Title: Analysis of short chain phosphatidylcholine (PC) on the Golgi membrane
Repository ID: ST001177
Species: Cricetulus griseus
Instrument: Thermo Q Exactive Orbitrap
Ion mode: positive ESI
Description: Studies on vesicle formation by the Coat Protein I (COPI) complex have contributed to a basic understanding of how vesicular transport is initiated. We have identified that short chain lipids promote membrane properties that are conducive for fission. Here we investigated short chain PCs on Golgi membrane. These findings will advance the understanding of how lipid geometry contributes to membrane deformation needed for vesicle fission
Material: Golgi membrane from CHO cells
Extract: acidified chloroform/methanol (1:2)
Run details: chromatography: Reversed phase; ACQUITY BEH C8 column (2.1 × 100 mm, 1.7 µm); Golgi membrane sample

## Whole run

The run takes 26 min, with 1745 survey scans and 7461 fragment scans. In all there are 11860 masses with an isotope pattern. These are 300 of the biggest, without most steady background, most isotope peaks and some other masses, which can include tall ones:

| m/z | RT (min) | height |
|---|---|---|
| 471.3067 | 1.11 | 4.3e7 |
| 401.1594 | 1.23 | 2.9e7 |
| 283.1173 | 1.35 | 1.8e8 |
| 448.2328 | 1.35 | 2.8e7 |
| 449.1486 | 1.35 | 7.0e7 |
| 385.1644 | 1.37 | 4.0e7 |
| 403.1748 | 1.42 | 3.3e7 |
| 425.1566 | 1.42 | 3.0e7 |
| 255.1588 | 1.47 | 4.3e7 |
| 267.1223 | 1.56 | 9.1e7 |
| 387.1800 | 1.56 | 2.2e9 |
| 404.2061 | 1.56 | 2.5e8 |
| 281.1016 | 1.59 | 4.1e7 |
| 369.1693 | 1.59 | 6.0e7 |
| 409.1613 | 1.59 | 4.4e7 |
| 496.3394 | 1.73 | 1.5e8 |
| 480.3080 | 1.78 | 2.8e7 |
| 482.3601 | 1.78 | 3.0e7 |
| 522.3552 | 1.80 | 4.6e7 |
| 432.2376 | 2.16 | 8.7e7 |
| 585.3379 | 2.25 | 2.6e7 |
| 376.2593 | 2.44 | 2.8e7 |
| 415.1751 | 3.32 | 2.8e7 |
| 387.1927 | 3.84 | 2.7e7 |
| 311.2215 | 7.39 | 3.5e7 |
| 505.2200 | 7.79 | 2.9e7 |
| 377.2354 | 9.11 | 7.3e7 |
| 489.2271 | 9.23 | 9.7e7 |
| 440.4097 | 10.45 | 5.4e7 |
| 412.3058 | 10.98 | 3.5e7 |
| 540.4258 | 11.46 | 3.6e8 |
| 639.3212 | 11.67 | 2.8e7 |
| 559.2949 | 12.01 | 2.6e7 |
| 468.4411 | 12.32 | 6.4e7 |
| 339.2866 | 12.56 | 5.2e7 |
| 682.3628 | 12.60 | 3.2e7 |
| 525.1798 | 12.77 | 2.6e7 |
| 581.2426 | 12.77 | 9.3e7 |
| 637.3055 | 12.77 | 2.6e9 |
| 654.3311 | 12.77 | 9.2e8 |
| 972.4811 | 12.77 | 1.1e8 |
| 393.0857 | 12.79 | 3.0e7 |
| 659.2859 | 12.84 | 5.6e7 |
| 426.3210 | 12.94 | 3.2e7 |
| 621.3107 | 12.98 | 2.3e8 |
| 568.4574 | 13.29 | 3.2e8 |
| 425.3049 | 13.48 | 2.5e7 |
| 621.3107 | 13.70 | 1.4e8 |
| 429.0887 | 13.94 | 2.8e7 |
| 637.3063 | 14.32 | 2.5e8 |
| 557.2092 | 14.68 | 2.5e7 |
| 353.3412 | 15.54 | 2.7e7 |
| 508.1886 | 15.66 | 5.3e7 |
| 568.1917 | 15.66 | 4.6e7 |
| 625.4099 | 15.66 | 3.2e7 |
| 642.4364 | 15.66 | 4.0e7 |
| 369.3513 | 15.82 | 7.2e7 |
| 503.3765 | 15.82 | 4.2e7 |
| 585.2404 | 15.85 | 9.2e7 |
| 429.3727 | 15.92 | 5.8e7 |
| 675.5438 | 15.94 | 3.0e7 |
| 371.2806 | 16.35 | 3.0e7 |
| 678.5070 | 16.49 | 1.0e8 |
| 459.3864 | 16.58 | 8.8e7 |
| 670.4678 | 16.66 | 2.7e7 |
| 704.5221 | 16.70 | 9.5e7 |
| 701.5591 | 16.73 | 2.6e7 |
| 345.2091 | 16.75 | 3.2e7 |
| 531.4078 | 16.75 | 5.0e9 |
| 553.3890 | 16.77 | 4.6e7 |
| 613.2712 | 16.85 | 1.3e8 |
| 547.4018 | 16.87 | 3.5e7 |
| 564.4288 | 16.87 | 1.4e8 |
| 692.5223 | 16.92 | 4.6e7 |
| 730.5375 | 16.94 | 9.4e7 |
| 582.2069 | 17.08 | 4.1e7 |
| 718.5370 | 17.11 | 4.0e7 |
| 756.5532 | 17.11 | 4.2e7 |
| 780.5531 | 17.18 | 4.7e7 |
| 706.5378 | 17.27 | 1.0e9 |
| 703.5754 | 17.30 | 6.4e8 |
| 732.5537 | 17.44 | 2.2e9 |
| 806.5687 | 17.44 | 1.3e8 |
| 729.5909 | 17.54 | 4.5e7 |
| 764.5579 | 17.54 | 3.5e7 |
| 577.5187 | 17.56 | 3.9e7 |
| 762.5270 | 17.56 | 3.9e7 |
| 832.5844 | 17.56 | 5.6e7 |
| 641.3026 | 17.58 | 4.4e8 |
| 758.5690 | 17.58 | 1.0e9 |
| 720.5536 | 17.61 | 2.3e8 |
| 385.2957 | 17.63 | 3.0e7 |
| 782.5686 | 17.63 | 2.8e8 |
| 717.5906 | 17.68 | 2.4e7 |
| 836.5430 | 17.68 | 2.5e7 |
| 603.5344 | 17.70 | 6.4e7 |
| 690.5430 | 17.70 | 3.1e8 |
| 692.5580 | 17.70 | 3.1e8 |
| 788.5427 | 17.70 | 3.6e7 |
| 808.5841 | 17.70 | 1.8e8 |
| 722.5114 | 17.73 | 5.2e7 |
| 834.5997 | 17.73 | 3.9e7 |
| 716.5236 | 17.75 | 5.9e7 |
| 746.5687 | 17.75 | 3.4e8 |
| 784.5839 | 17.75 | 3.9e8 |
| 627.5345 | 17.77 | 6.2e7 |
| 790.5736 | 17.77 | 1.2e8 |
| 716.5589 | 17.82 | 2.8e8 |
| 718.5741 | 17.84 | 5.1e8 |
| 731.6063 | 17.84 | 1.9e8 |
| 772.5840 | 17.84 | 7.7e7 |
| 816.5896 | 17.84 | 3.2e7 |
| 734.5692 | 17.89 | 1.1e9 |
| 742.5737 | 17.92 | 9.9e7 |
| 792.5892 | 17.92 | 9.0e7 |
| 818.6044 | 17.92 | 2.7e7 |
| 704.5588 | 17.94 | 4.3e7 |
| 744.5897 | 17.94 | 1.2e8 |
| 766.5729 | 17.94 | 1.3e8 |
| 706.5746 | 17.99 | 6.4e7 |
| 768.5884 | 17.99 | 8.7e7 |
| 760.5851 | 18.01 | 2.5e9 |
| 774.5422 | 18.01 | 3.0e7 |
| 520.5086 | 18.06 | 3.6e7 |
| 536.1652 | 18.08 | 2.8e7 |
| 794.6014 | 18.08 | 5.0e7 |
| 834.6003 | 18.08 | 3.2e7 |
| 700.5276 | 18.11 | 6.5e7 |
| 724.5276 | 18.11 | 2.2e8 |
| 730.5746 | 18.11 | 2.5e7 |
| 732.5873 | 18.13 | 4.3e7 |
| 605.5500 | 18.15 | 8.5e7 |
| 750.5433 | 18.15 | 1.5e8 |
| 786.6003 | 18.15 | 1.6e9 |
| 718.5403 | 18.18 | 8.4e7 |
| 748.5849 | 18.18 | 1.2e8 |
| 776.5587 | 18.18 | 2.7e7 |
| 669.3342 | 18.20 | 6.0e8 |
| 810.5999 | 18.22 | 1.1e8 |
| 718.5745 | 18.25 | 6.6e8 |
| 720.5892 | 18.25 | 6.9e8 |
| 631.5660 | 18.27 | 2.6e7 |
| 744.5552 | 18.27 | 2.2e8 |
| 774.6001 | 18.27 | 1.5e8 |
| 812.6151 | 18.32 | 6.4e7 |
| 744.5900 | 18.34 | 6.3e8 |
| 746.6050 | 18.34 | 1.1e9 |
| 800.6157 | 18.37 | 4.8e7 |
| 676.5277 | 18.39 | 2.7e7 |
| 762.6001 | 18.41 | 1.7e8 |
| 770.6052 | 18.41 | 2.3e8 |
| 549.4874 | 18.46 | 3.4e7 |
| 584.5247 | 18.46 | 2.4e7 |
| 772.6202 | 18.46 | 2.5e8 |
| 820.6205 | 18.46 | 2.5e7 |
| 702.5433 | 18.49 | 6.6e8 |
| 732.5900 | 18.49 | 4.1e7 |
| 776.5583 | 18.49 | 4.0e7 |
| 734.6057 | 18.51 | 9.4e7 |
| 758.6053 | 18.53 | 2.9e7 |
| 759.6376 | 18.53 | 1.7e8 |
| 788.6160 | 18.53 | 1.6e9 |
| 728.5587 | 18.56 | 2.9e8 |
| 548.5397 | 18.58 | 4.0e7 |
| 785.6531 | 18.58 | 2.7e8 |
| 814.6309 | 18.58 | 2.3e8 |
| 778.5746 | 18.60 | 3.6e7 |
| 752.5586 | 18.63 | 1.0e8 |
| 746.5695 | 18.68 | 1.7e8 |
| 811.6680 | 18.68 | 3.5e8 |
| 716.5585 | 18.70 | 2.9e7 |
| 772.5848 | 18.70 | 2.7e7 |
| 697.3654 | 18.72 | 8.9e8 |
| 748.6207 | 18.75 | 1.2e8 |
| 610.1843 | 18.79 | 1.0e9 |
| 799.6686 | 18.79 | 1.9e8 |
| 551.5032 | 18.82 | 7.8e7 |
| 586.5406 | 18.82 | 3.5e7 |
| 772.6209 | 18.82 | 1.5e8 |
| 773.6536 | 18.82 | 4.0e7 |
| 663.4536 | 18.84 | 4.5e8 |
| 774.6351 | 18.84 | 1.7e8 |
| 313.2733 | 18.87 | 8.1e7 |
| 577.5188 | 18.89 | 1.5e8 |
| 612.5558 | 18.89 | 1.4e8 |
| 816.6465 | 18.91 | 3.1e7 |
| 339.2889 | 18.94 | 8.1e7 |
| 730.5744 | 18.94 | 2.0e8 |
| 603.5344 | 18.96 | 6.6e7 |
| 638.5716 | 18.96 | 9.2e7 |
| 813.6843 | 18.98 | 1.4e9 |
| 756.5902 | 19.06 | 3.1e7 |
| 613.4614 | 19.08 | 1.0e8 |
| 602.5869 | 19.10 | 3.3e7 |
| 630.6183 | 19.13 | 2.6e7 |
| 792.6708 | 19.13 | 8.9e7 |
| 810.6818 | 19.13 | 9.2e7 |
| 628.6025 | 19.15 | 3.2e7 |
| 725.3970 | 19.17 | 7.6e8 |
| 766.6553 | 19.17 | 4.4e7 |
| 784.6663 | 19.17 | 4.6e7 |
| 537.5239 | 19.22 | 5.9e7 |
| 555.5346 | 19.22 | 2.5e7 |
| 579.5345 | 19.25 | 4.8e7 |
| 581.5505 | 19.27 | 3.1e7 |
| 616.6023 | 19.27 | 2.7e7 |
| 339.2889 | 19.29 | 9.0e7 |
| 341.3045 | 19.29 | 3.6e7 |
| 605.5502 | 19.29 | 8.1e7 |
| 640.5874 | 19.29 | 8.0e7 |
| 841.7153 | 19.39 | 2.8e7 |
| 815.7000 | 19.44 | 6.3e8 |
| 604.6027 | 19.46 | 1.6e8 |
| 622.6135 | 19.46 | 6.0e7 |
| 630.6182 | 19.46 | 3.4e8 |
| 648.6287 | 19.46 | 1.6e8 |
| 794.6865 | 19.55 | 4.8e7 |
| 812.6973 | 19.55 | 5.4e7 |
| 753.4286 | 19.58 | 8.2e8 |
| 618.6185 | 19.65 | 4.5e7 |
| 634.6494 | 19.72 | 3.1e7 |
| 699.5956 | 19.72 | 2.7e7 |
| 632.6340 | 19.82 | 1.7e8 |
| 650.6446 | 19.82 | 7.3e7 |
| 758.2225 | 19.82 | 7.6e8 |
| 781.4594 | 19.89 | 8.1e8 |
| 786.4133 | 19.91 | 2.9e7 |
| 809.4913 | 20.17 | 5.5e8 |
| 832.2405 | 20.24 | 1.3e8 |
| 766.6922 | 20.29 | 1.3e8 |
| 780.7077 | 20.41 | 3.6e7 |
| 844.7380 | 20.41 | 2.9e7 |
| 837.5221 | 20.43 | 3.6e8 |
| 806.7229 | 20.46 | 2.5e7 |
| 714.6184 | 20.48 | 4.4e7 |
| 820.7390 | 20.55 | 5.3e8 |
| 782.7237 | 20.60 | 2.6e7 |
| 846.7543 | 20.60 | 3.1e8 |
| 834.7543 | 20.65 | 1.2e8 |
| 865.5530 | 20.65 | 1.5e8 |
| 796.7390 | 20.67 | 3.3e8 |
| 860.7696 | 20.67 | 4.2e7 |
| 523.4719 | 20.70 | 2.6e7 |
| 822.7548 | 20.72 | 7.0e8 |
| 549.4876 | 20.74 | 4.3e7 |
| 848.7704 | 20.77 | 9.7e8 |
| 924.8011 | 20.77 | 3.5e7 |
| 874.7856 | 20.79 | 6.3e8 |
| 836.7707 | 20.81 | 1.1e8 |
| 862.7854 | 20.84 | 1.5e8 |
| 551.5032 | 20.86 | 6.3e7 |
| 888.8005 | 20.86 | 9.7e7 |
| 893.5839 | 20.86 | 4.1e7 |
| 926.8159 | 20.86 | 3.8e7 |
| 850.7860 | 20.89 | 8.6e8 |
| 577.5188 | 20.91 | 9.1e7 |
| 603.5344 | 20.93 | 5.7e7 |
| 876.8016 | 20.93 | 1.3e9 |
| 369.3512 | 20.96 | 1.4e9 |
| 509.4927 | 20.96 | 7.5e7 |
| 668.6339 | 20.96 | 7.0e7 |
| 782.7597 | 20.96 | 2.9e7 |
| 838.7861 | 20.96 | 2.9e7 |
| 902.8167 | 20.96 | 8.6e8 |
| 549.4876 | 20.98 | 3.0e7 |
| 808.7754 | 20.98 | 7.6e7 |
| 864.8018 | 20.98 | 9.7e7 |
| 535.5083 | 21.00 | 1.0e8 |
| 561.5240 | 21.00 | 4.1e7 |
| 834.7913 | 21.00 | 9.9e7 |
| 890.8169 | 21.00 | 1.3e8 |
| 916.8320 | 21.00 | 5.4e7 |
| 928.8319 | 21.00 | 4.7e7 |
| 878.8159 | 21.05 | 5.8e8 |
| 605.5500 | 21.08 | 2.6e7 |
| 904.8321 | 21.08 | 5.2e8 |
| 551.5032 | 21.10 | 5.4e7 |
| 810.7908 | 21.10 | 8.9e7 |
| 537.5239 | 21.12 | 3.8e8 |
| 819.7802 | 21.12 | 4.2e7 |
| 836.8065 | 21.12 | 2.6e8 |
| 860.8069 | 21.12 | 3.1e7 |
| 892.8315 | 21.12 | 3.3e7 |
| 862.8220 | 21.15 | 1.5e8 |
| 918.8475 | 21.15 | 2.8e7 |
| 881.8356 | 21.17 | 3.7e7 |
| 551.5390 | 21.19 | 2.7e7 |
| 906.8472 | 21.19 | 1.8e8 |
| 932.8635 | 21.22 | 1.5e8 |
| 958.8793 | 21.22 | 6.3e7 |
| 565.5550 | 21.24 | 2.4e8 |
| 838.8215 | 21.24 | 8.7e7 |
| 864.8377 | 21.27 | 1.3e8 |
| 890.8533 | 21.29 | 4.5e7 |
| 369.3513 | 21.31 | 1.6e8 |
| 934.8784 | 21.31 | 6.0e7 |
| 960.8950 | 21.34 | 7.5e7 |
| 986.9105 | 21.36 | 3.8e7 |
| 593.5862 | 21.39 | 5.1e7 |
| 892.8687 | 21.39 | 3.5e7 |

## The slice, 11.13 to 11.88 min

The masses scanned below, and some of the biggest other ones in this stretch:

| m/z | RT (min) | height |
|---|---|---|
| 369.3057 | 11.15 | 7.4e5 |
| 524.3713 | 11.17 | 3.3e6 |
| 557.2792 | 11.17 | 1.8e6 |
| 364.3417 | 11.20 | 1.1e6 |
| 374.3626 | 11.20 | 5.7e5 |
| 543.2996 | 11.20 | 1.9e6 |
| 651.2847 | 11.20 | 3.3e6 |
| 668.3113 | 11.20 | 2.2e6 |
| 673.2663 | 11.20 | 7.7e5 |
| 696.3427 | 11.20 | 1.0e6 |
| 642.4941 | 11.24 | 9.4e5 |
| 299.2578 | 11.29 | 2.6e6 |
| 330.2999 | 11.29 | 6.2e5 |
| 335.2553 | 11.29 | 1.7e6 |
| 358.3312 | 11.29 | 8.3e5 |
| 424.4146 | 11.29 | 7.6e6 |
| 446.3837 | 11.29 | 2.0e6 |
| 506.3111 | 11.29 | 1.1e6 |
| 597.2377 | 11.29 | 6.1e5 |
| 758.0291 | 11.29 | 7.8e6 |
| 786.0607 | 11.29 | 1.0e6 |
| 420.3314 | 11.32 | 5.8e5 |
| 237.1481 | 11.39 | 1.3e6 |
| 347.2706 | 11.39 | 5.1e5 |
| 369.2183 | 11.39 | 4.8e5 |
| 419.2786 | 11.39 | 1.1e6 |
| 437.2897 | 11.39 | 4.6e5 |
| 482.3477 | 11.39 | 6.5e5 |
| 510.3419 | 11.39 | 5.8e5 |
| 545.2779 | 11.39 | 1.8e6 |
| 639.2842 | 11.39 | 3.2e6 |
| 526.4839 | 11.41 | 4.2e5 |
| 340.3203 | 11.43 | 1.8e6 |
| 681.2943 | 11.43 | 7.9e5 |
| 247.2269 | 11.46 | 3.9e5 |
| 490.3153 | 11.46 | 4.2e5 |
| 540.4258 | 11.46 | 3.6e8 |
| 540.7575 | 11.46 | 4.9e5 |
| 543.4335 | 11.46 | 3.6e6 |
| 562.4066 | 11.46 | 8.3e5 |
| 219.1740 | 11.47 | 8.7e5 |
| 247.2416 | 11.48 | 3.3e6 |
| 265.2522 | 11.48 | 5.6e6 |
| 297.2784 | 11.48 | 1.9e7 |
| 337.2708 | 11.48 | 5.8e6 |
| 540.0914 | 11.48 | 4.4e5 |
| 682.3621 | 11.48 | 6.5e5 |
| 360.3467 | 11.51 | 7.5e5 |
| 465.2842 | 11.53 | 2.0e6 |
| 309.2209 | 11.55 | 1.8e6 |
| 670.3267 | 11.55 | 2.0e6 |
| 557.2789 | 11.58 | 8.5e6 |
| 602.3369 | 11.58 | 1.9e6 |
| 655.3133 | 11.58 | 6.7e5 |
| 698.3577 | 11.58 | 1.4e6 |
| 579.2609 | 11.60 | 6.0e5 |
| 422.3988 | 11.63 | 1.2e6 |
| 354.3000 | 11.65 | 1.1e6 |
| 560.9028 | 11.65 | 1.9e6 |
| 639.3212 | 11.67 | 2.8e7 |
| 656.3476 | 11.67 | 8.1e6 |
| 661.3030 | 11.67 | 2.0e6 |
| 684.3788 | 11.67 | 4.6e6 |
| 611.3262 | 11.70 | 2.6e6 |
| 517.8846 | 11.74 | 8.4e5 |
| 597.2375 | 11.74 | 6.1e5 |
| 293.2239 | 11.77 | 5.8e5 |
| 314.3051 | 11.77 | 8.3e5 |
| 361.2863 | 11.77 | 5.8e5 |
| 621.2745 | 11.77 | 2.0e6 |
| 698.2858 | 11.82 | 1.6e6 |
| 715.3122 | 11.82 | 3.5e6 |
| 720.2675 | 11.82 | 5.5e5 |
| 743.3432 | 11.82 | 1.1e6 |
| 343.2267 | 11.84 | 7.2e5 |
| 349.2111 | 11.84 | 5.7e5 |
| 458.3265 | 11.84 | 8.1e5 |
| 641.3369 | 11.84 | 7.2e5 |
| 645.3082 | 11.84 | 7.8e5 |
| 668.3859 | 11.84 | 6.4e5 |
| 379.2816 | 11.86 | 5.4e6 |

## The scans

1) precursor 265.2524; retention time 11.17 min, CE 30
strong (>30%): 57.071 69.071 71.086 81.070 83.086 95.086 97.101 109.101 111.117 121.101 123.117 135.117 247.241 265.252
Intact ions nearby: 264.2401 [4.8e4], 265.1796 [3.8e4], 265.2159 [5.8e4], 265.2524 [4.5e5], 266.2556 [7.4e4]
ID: Composition C18H33O+; not identified further.
Annotated peaks:
  265.252 = C18H33O+ precursor
  135.117 = C10H15+
  121.101 = C9H13+
  111.117 = C8H15+
  109.101 = C8H13+
  97.101 = C7H13+
  95.086 = C7H11+
  83.086 = C6H11+
  81.070 = C6H9+
  71.086 = C5H11+
  69.071 = C5H9+
  57.071 = C4H9+

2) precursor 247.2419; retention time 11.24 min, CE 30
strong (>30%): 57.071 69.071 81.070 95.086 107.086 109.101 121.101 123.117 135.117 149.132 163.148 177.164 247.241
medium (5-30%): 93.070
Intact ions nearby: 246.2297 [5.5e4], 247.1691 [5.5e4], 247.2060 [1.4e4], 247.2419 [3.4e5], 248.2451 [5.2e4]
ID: Composition C18H31+; not identified further.
Annotated peaks:
  247.241 = C18H31+ precursor
  177.164 = C13H21+ (C5H10 lost)
  163.148 = C12H19+ (C6H12 lost)
  149.132 = C11H17+ (C7H14 lost)
  135.117 = C10H15+
  121.101 = C9H13+
  109.101 = C8H13+
  107.086 = C8H11+
  95.086 = C7H11+
  93.070 = C7H9+
  81.070 = C6H9+
  69.071 = C5H9+
  57.071 = C4H9+

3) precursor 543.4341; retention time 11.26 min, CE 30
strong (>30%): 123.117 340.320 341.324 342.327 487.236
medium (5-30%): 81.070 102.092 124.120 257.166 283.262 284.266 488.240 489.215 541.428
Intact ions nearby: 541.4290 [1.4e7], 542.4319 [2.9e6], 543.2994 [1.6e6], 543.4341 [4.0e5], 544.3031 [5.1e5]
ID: Small ions: 102.092 C5H12NO+, 81.070 C6H9+. The spectrum may be mixed.

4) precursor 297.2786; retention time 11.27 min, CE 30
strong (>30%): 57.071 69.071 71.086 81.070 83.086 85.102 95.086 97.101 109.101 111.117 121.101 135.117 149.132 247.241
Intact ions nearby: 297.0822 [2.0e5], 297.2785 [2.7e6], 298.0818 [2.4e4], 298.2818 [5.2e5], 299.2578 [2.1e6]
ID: Composition C19H37O2+; not identified further.
Annotated peaks:
  149.132 = C11H17+
  135.117 = C10H15+
  121.101 = C9H13+
  111.117 = C8H15+
  109.101 = C8H13+
  97.101 = C7H13+
  95.086 = C7H11+
  85.102 = C6H13+
  83.086 = C6H11+
  81.070 = C6H9+
  71.086 = C5H11+
  69.071 = C5H9+
  57.071 = C4H9+

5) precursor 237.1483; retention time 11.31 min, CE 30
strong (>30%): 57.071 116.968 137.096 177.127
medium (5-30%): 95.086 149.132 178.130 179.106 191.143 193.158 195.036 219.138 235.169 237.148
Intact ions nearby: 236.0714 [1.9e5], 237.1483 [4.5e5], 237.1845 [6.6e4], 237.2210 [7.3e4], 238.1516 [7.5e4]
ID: Composition C14H21O3+; not identified further.
Annotated peaks:
  237.148 = C14H21O3+ precursor
  219.138 = C14H19O2+ (H2O lost)
  193.158 = C13H21O+ (CO2 lost)
  191.143 = C13H19O+ (CH2O2 lost)
  179.106 = C11H15O2+ (C3H6O lost)
  177.127 = C12H17O+ (C2H4O2 lost)
  149.132 = C11H17+ (C3H4O3 lost)
  137.096 = C9H13O+
  95.086 = C7H11+
  57.071 = C4H9+

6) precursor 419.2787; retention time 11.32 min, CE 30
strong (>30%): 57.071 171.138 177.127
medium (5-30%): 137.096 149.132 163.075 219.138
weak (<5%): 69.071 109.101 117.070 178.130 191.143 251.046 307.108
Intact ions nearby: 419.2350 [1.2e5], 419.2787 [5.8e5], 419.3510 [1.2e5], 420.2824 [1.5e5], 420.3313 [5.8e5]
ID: Tentative composition C25H39O5+.
Annotated peaks:
  219.138 = C14H19O2+
  191.143 = C13H19O+
  177.127 = C12H17O+
  171.138 = C10H19O2+
  163.075 = C10H11O2+
  149.132 = C11H17+
  137.096 = C9H13O+
  117.070 = C9H9+
  57.071 = C4H9+

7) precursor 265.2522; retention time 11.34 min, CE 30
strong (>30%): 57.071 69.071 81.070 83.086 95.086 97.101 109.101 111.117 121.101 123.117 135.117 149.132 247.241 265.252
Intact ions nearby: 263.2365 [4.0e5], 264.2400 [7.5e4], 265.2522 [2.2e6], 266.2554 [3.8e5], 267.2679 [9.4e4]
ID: Composition C18H33O+; not identified further.
Annotated peaks:
  265.252 = C18H33O+ precursor
  149.132 = C11H17+
  135.117 = C10H15+
  121.101 = C9H13+
  111.117 = C8H15+
  109.101 = C8H13+
  97.101 = C7H13+
  95.086 = C7H11+
  83.086 = C6H11+
  81.070 = C6H9+
  69.071 = C5H9+
  57.071 = C4H9+

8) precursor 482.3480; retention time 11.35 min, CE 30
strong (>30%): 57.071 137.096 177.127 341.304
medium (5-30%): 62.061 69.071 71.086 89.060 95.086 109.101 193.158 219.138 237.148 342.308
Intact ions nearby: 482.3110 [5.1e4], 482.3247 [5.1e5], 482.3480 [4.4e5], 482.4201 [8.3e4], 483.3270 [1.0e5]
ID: Tentative composition C27H48NO6+. The call may need more than this one scan. The spectrum may be mixed.
Annotated peaks:
  341.304 = C21H41O3+
  219.138 = C14H19O2+
  193.158 = C13H21O+
  177.127 = C12H17O+
  137.096 = C9H13O+
  109.101 = C8H13+
  95.086 = C7H11+
  71.086 = C5H11+
  69.071 = C5H9+
  57.071 = C4H9+

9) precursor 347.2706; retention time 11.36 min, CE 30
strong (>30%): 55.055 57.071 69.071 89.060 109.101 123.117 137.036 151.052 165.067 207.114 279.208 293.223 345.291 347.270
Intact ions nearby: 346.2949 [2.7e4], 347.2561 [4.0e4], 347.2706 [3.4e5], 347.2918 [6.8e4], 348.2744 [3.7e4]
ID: Neutral losses: C5H8 to 279.208. Small ions: 109.101 C8H13+, 89.060 C4H9O2+, 69.071 C5H9+.

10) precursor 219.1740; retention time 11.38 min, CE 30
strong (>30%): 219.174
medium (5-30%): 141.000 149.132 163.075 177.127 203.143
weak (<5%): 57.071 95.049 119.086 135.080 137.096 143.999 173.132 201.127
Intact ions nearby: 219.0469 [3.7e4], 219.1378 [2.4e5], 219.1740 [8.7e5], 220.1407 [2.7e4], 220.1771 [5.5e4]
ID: Tentative composition C15H23O+.
Annotated peaks:
  219.174 = C15H23O+ precursor
  203.143 = C14H19O+ (CH4 lost)
  177.127 = C12H17O+ (C3H6 lost)
  173.132 = C13H17+ (C2H6O lost)
  149.132 = C11H17+ (C4H6O lost)
  137.096 = C9H13O+ (C6H10 lost)
  135.080 = C9H11O+ (C6H12 lost)
  119.086 = C9H11+
  95.049 = C6H7O+
  57.071 = C4H9+
Ranked candidates:
  C=C1CC2(O)OC3(CC2C(C)C)C(C)CCC13 as [M+H-H2O]+ (14%)
  2,6,6,8-tetramethyltricyclo[5.3.1.01,5]undec-7-en-9-one, CC1=C2CC3(CC1=O)C(C)CCC3C2(C)C as [M+H]+ (3%)
  not listed (83%)

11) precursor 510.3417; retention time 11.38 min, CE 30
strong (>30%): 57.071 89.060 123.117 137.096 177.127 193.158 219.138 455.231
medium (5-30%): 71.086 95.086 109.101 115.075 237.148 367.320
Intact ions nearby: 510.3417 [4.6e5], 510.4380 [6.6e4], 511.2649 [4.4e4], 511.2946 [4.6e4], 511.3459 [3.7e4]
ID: Small ions: 115.075 C6H11O2+, 109.101 C8H13+, 95.086 C7H11+, 89.060 C4H9O2+, 71.086 C5H11+.

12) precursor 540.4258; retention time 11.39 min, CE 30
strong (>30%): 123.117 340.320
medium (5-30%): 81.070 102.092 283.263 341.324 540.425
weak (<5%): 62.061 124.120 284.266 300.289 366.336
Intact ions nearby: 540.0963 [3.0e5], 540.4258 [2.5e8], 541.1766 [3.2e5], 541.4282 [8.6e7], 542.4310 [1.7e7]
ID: Composition C31H58NO6+; not identified further.

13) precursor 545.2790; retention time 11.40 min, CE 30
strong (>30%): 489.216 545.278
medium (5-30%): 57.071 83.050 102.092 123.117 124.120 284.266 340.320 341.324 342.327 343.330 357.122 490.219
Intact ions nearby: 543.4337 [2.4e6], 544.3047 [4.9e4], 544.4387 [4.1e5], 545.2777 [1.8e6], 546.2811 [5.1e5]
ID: Small ions: 102.092 C5H12NO+, 83.050 C5H7O+.

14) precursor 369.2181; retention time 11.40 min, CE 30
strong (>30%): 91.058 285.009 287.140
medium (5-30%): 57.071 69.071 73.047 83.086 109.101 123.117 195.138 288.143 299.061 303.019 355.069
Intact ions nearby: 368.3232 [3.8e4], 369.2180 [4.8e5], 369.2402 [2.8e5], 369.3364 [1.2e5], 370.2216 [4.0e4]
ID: Small ions: 109.101 C8H13+, 83.086 C6H11+, 69.071 C5H9+.

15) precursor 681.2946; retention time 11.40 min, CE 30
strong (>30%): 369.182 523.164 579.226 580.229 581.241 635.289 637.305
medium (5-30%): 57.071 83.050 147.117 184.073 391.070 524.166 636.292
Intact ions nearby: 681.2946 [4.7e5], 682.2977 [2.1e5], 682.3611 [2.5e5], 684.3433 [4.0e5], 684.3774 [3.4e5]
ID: Neutral losses: CO2 to 637.305, CH2O2 to 635.289. Small ions: 147.117 C11H15+, 83.050 C5H7O+.

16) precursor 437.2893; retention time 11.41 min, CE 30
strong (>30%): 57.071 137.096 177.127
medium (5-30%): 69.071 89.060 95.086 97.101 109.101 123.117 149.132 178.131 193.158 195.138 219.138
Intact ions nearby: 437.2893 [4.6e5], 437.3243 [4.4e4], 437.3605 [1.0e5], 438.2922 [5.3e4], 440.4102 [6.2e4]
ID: Tentative composition C25H41O6+.
Annotated peaks:
  219.138 = C14H19O2+
  195.138 = C12H19O2+
  193.158 = C13H21O+
  177.127 = C12H17O+
  149.132 = C11H17+
  137.096 = C9H13O+
  109.101 = C8H13+
  97.101 = C7H13+
  95.086 = C7H11+
  69.071 = C5H9+
  57.071 = C4H9+

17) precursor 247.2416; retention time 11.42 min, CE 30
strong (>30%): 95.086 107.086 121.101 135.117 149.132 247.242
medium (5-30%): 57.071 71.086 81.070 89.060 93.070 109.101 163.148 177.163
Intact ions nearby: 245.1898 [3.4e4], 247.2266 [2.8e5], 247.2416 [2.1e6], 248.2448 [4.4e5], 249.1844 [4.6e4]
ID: Composition C18H31+; not identified further.
Annotated peaks:
  247.242 = C18H31+ precursor
  177.163 = C13H21+ (C5H10 lost)
  163.148 = C12H19+ (C6H12 lost)
  149.132 = C11H17+ (C7H14 lost)
  135.117 = C10H15+
  121.101 = C9H13+
  109.101 = C8H13+
  107.086 = C8H11+
  95.086 = C7H11+
  93.070 = C7H9+
  81.070 = C6H9+
  71.086 = C5H11+
  57.071 = C4H9+

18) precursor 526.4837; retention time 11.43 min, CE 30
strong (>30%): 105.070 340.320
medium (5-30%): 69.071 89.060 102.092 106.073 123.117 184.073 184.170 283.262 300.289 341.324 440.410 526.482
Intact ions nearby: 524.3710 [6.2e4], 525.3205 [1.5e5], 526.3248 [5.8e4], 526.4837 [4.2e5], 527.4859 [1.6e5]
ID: Small ions: 105.070 C8H9+, 102.092 C5H12NO+, 89.060 C4H9O2+, 69.071 C5H9+.

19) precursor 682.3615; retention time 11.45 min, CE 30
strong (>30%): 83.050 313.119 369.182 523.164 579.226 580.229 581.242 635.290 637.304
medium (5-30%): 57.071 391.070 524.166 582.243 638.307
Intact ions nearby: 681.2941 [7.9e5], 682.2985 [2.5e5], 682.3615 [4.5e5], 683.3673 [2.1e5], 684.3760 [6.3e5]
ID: Neutral losses: C2H7N to 637.304. Small ions: 83.050 C5H7O+.

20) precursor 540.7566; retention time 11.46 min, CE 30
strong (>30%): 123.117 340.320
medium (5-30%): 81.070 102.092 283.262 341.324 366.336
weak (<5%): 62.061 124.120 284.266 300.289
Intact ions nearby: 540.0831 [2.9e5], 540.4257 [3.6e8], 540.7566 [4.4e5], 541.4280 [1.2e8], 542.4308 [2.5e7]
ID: Small ions: 102.092 C5H12NO+, 81.070 C6H9+. The spectrum may be mixed.

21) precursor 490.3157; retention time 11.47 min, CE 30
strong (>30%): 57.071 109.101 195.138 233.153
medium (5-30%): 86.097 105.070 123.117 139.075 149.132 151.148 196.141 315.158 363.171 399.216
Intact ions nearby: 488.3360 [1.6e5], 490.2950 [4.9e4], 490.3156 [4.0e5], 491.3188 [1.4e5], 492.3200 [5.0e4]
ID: Tentative composition C28H44NO6+.
Annotated peaks:
  233.153 = C15H21O2+
  195.138 = C12H19O2+
  151.148 = C11H19+
  149.132 = C11H17+
  139.075 = C8H11O2+
  109.101 = C8H13+
  105.070 = C8H9+
  86.097 = C5H12N+
  57.071 = C4H9+

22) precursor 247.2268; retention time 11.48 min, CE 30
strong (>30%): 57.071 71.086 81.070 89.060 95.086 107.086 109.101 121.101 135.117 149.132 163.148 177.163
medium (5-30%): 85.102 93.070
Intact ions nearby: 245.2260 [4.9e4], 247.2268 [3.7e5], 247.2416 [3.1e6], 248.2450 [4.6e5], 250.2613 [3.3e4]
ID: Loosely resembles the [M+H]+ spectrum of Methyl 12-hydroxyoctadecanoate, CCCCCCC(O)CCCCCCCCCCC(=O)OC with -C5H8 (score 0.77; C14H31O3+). Tentative formulas, best first: C14H31O3+, score 0.86. If right, neutral C14H30O3, [M+H]+. Under C14H31O3+: peaks explained: 177.163 C13H21+, 163.148 C12H19+, 149.132 C11H17+, 135.117 C10H15+, 121.101 C9H13+, 109.101 C8H13+, 107.086 C8H11+, 95.086 C7H11+, 93.070 C7H9+, 85.102 C6H13+, 81.070 C6H9+, 71.086 C5H11+, 57.071 C4H9+. The spectrum may be mixed.

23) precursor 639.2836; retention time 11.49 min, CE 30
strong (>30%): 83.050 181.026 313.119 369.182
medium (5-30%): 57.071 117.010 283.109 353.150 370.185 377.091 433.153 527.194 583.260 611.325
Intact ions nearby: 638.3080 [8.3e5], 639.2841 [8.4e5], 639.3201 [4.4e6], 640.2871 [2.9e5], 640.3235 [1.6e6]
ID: Small ions: 83.050 C5H7O+. The spectrum may be mixed.

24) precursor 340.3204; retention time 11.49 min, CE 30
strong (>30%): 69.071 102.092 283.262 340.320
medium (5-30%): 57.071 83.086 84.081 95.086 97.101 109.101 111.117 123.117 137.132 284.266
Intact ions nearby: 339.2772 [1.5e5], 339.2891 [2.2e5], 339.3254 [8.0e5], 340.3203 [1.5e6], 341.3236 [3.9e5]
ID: Composition C21H42NO2+; not identified further.
Annotated peaks:
  340.320 = C21H42NO2+ precursor
  137.132 = C10H17+
  111.117 = C8H15+
  109.101 = C8H13+
  102.092 = C5H12NO+
  97.101 = C7H13+
  95.086 = C7H11+
  84.081 = C5H10N+
  83.086 = C6H11+
  69.071 = C5H9+
  57.071 = C4H9+
Ranked candidates for C21H43NO3 [M+H-H2O]+:
  N-(2-hydroxyethyl)-N-(2-hydroxypropyl)hexadecanamide, CCCCCCCCCCCCCCCC(=O)N(CCO)CC(C)O (33%)
  not listed (67%)

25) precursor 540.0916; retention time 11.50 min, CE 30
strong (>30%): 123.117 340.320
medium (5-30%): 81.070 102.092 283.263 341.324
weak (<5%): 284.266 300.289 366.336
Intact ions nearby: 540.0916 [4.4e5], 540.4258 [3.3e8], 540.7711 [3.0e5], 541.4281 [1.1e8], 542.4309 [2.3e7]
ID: Small ions: 102.092 C5H12NO+, 81.070 C6H9+. The spectrum may be mixed.

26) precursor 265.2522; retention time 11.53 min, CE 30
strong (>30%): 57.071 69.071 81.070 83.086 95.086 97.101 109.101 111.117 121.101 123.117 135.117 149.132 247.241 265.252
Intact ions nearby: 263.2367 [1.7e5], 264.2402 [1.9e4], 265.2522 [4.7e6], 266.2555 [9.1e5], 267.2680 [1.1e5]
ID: Composition C18H33O+; not identified further. Likely class: Fatty Acyls.
Annotated peaks:
  265.252 = C18H33O+ precursor
  149.132 = C11H17+
  135.117 = C10H15+
  121.101 = C9H13+
  111.117 = C8H15+
  109.101 = C8H13+
  97.101 = C7H13+
  95.086 = C7H11+
  83.086 = C6H11+
  81.070 = C6H9+
  69.071 = C5H9+
  57.071 = C4H9+

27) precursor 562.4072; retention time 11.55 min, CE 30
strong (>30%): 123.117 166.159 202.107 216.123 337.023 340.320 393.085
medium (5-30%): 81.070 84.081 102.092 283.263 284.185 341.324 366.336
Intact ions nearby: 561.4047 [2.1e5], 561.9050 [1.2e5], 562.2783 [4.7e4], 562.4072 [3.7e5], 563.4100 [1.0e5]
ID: C31H57NNaO6+; most likely C31H57NO6 as [M+Na]+. No structure assigned. Likely class: Fatty Acyls. Another ion of the same compound would help confirm this.
Annotated peaks:
  340.320 = C21H42NO2+
  284.185 = C15H26NO4+
  216.123 = C10H18NO4+
  202.107 = C9H16NO4+
  166.159 = C11H20N+
  102.092 = C5H12NO+
  84.081 = C5H10N+
  81.070 = C6H9+

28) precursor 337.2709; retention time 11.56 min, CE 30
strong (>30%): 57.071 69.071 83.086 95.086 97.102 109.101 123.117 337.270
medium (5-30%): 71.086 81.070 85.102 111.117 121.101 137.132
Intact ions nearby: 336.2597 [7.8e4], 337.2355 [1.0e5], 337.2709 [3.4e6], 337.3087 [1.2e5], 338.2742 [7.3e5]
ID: Tentative formulas, best first: C19H38NaO3+, score 0.13. Small ions: 137.132 C10H17+, 121.101 C9H13+, 111.117 C8H15+, 109.101 C8H13+, 97.102 C7H13+, 95.086 C7H11+, 85.102 C6H13+, 83.086 C6H11+, 81.070 C6H9+, 71.086 C5H11+, 69.071 C5H9+.

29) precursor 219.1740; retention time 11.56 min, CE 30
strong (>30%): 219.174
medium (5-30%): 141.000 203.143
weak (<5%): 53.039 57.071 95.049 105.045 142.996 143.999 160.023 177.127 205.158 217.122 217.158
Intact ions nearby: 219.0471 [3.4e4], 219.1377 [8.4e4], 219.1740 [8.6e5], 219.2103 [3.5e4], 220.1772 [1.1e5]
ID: Tentative composition C15H23O+.
Annotated peaks:
  219.174 = C15H23O+ precursor
  205.158 = C14H21O+ (CH2 lost)
  203.143 = C14H19O+ (CH4 lost)
  177.127 = C12H17O+ (C3H6 lost)
  95.049 = C6H7O+
  57.071 = C4H9+
  53.039 = C4H5+

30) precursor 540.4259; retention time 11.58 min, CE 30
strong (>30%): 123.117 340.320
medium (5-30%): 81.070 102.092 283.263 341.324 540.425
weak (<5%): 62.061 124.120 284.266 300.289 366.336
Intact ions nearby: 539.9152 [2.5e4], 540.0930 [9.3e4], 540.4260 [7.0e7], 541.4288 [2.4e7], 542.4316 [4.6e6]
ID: Elutes with scan 27, and the two masses fit one molecule, C31H57NO6, as [M+Na]+ there and [M+H]+ here. So this ion is probably C31H58NO6+.

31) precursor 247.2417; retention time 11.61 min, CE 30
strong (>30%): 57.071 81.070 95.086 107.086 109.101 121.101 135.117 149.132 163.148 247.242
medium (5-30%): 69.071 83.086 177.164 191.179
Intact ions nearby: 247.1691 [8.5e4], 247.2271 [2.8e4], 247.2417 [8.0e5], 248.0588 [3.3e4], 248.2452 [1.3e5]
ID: Composition C18H31+; not identified further.
Annotated peaks:
  247.242 = C18H31+ precursor
  191.179 = C14H23+ (C4H8 lost)
  177.164 = C13H21+ (C5H10 lost)
  163.148 = C12H19+ (C6H12 lost)
  149.132 = C11H17+ (C7H14 lost)
  135.117 = C10H15+
  121.101 = C9H13+
  109.101 = C8H13+
  107.086 = C8H11+
  95.086 = C7H11+
  83.086 = C6H11+
  81.070 = C6H9+
  69.071 = C5H9+
  57.071 = C4H9+

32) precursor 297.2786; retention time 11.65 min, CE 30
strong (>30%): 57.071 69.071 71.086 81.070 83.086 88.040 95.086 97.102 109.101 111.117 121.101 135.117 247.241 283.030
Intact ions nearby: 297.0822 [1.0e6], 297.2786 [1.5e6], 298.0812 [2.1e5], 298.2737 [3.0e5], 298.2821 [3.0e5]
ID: A weak lead: FA 18:1 methyl ester, C19H36O2, [M+H]+.
Annotated peaks:
  135.117 = C10H15+
  121.101 = C9H13+
  111.117 = C8H15+
  109.101 = C8H13+
  97.102 = C7H13+
  95.086 = C7H11+
  83.086 = C6H11+
  81.070 = C6H9+
  71.086 = C5H11+
  69.071 = C5H9+
  57.071 = C4H9+

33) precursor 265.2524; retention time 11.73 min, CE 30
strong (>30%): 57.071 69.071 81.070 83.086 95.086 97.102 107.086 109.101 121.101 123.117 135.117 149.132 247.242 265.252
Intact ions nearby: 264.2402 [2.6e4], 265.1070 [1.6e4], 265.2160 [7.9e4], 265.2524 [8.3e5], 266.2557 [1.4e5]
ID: Composition C18H33O+; not identified further.
Annotated peaks:
  265.252 = C18H33O+ precursor
  247.242 = C18H31+ (H2O lost)
  149.132 = C11H17+
  135.117 = C10H15+
  121.101 = C9H13+
  109.101 = C8H13+
  107.086 = C8H11+
  97.102 = C7H13+
  95.086 = C7H11+
  83.086 = C6H11+
  81.070 = C6H9+
  69.071 = C5H9+
  57.071 = C4H9+

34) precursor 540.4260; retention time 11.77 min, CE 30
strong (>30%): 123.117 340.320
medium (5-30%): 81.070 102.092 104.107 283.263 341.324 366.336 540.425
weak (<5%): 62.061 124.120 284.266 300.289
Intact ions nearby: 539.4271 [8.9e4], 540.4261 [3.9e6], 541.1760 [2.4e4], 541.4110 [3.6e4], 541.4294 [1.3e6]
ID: This mass peaks at the same time as that of scan 27, and together they fit one molecule, C31H57NO6, as [M+Na]+ there and [M+H]+ here. The ion is then C31H58NO6+.

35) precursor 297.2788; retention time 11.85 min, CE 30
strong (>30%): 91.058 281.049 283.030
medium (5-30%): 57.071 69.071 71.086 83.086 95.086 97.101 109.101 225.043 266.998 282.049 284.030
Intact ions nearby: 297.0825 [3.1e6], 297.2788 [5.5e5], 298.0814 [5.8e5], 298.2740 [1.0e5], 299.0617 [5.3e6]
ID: Tentative composition C19H37O2+. Some main peaks are unassigned, so the spectrum may be mixed. The spectrum may be mixed.

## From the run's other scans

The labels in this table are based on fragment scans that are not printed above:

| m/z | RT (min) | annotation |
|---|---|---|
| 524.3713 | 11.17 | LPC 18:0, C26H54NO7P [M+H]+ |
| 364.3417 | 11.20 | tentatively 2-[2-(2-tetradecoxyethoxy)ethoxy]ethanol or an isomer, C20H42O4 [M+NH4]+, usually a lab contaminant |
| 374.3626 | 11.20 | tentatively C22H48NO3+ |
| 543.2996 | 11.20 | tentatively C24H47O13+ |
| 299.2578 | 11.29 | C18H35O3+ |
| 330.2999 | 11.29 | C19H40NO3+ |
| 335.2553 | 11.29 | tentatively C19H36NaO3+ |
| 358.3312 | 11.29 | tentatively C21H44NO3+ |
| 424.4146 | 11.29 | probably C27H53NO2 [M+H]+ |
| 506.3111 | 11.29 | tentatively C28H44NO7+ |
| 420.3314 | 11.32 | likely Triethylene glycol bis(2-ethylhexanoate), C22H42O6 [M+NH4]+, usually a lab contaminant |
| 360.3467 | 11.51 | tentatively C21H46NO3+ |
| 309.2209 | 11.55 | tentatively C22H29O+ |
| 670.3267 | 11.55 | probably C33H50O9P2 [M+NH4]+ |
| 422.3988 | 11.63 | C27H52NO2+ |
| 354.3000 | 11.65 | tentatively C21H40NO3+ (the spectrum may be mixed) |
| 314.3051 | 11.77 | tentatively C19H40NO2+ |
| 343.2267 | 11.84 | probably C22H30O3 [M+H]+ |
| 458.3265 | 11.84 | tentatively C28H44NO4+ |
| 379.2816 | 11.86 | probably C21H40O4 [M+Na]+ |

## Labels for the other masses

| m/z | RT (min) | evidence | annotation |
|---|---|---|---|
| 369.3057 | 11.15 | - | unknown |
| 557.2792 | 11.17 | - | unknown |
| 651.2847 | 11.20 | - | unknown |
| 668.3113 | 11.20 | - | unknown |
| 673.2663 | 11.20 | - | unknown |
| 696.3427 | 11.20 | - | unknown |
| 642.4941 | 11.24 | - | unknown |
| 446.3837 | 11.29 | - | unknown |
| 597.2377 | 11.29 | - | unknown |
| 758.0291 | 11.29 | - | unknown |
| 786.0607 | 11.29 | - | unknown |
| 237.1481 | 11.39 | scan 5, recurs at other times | C14H21O3+ (perhaps background, or a peak's tail) |
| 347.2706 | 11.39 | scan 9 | unknown |
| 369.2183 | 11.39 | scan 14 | unknown |
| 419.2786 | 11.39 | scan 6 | tentatively C25H39O5+ |
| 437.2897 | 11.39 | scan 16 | tentatively C25H41O6+ |
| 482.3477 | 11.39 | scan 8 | tentatively C27H48NO6+ (the spectrum may be mixed) |
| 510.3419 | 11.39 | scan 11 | unknown |
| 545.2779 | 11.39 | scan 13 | unknown |
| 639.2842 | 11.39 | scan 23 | unknown |
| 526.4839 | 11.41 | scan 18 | unknown |
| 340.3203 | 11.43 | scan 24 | C21H42NO2+ |
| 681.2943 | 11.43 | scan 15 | unknown |
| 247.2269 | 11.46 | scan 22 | unknown |
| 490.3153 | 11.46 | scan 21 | tentatively C28H44NO6+ |
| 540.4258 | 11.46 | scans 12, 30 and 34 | probably C31H57NO6 [M+H]+ |
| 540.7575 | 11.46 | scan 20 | unknown |
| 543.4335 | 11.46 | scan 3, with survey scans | probably an isotope peak of 540.4258 |
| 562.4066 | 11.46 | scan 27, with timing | probably [M+Na]+ of the molecule that gives 540.4258 (C31H57NO6) |
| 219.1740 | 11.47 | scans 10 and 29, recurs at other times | tentatively C15H23O+ (perhaps background, or a peak's tail) |
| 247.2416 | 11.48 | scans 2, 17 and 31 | C18H31+ |
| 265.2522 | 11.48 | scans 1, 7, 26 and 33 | C18H33O+ |
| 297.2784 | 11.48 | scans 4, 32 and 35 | tentatively FA 18:1 methyl ester, C19H36O2 [M+H]+ |
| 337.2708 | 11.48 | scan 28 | unknown |
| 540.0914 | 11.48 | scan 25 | unknown |
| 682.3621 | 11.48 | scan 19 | unknown |
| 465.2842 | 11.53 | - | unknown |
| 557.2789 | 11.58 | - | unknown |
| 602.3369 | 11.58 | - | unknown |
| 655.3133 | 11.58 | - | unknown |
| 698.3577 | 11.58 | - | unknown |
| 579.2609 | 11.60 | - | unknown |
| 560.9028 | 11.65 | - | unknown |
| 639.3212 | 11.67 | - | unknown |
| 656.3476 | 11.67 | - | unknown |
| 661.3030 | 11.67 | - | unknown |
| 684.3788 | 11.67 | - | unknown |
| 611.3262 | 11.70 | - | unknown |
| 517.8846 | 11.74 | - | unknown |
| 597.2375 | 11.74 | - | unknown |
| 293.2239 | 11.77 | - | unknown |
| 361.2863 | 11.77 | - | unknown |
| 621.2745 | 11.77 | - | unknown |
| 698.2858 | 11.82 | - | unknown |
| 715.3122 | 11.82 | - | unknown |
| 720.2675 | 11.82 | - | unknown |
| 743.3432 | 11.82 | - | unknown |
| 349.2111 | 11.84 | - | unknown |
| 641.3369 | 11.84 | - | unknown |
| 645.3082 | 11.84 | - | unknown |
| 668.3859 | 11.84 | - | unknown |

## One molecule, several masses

- At 11.46 min, 2 masses probably come from one molecule, C31H57NO6: 540.4258 [M+H]+ and 562.4066 [M+Na]+.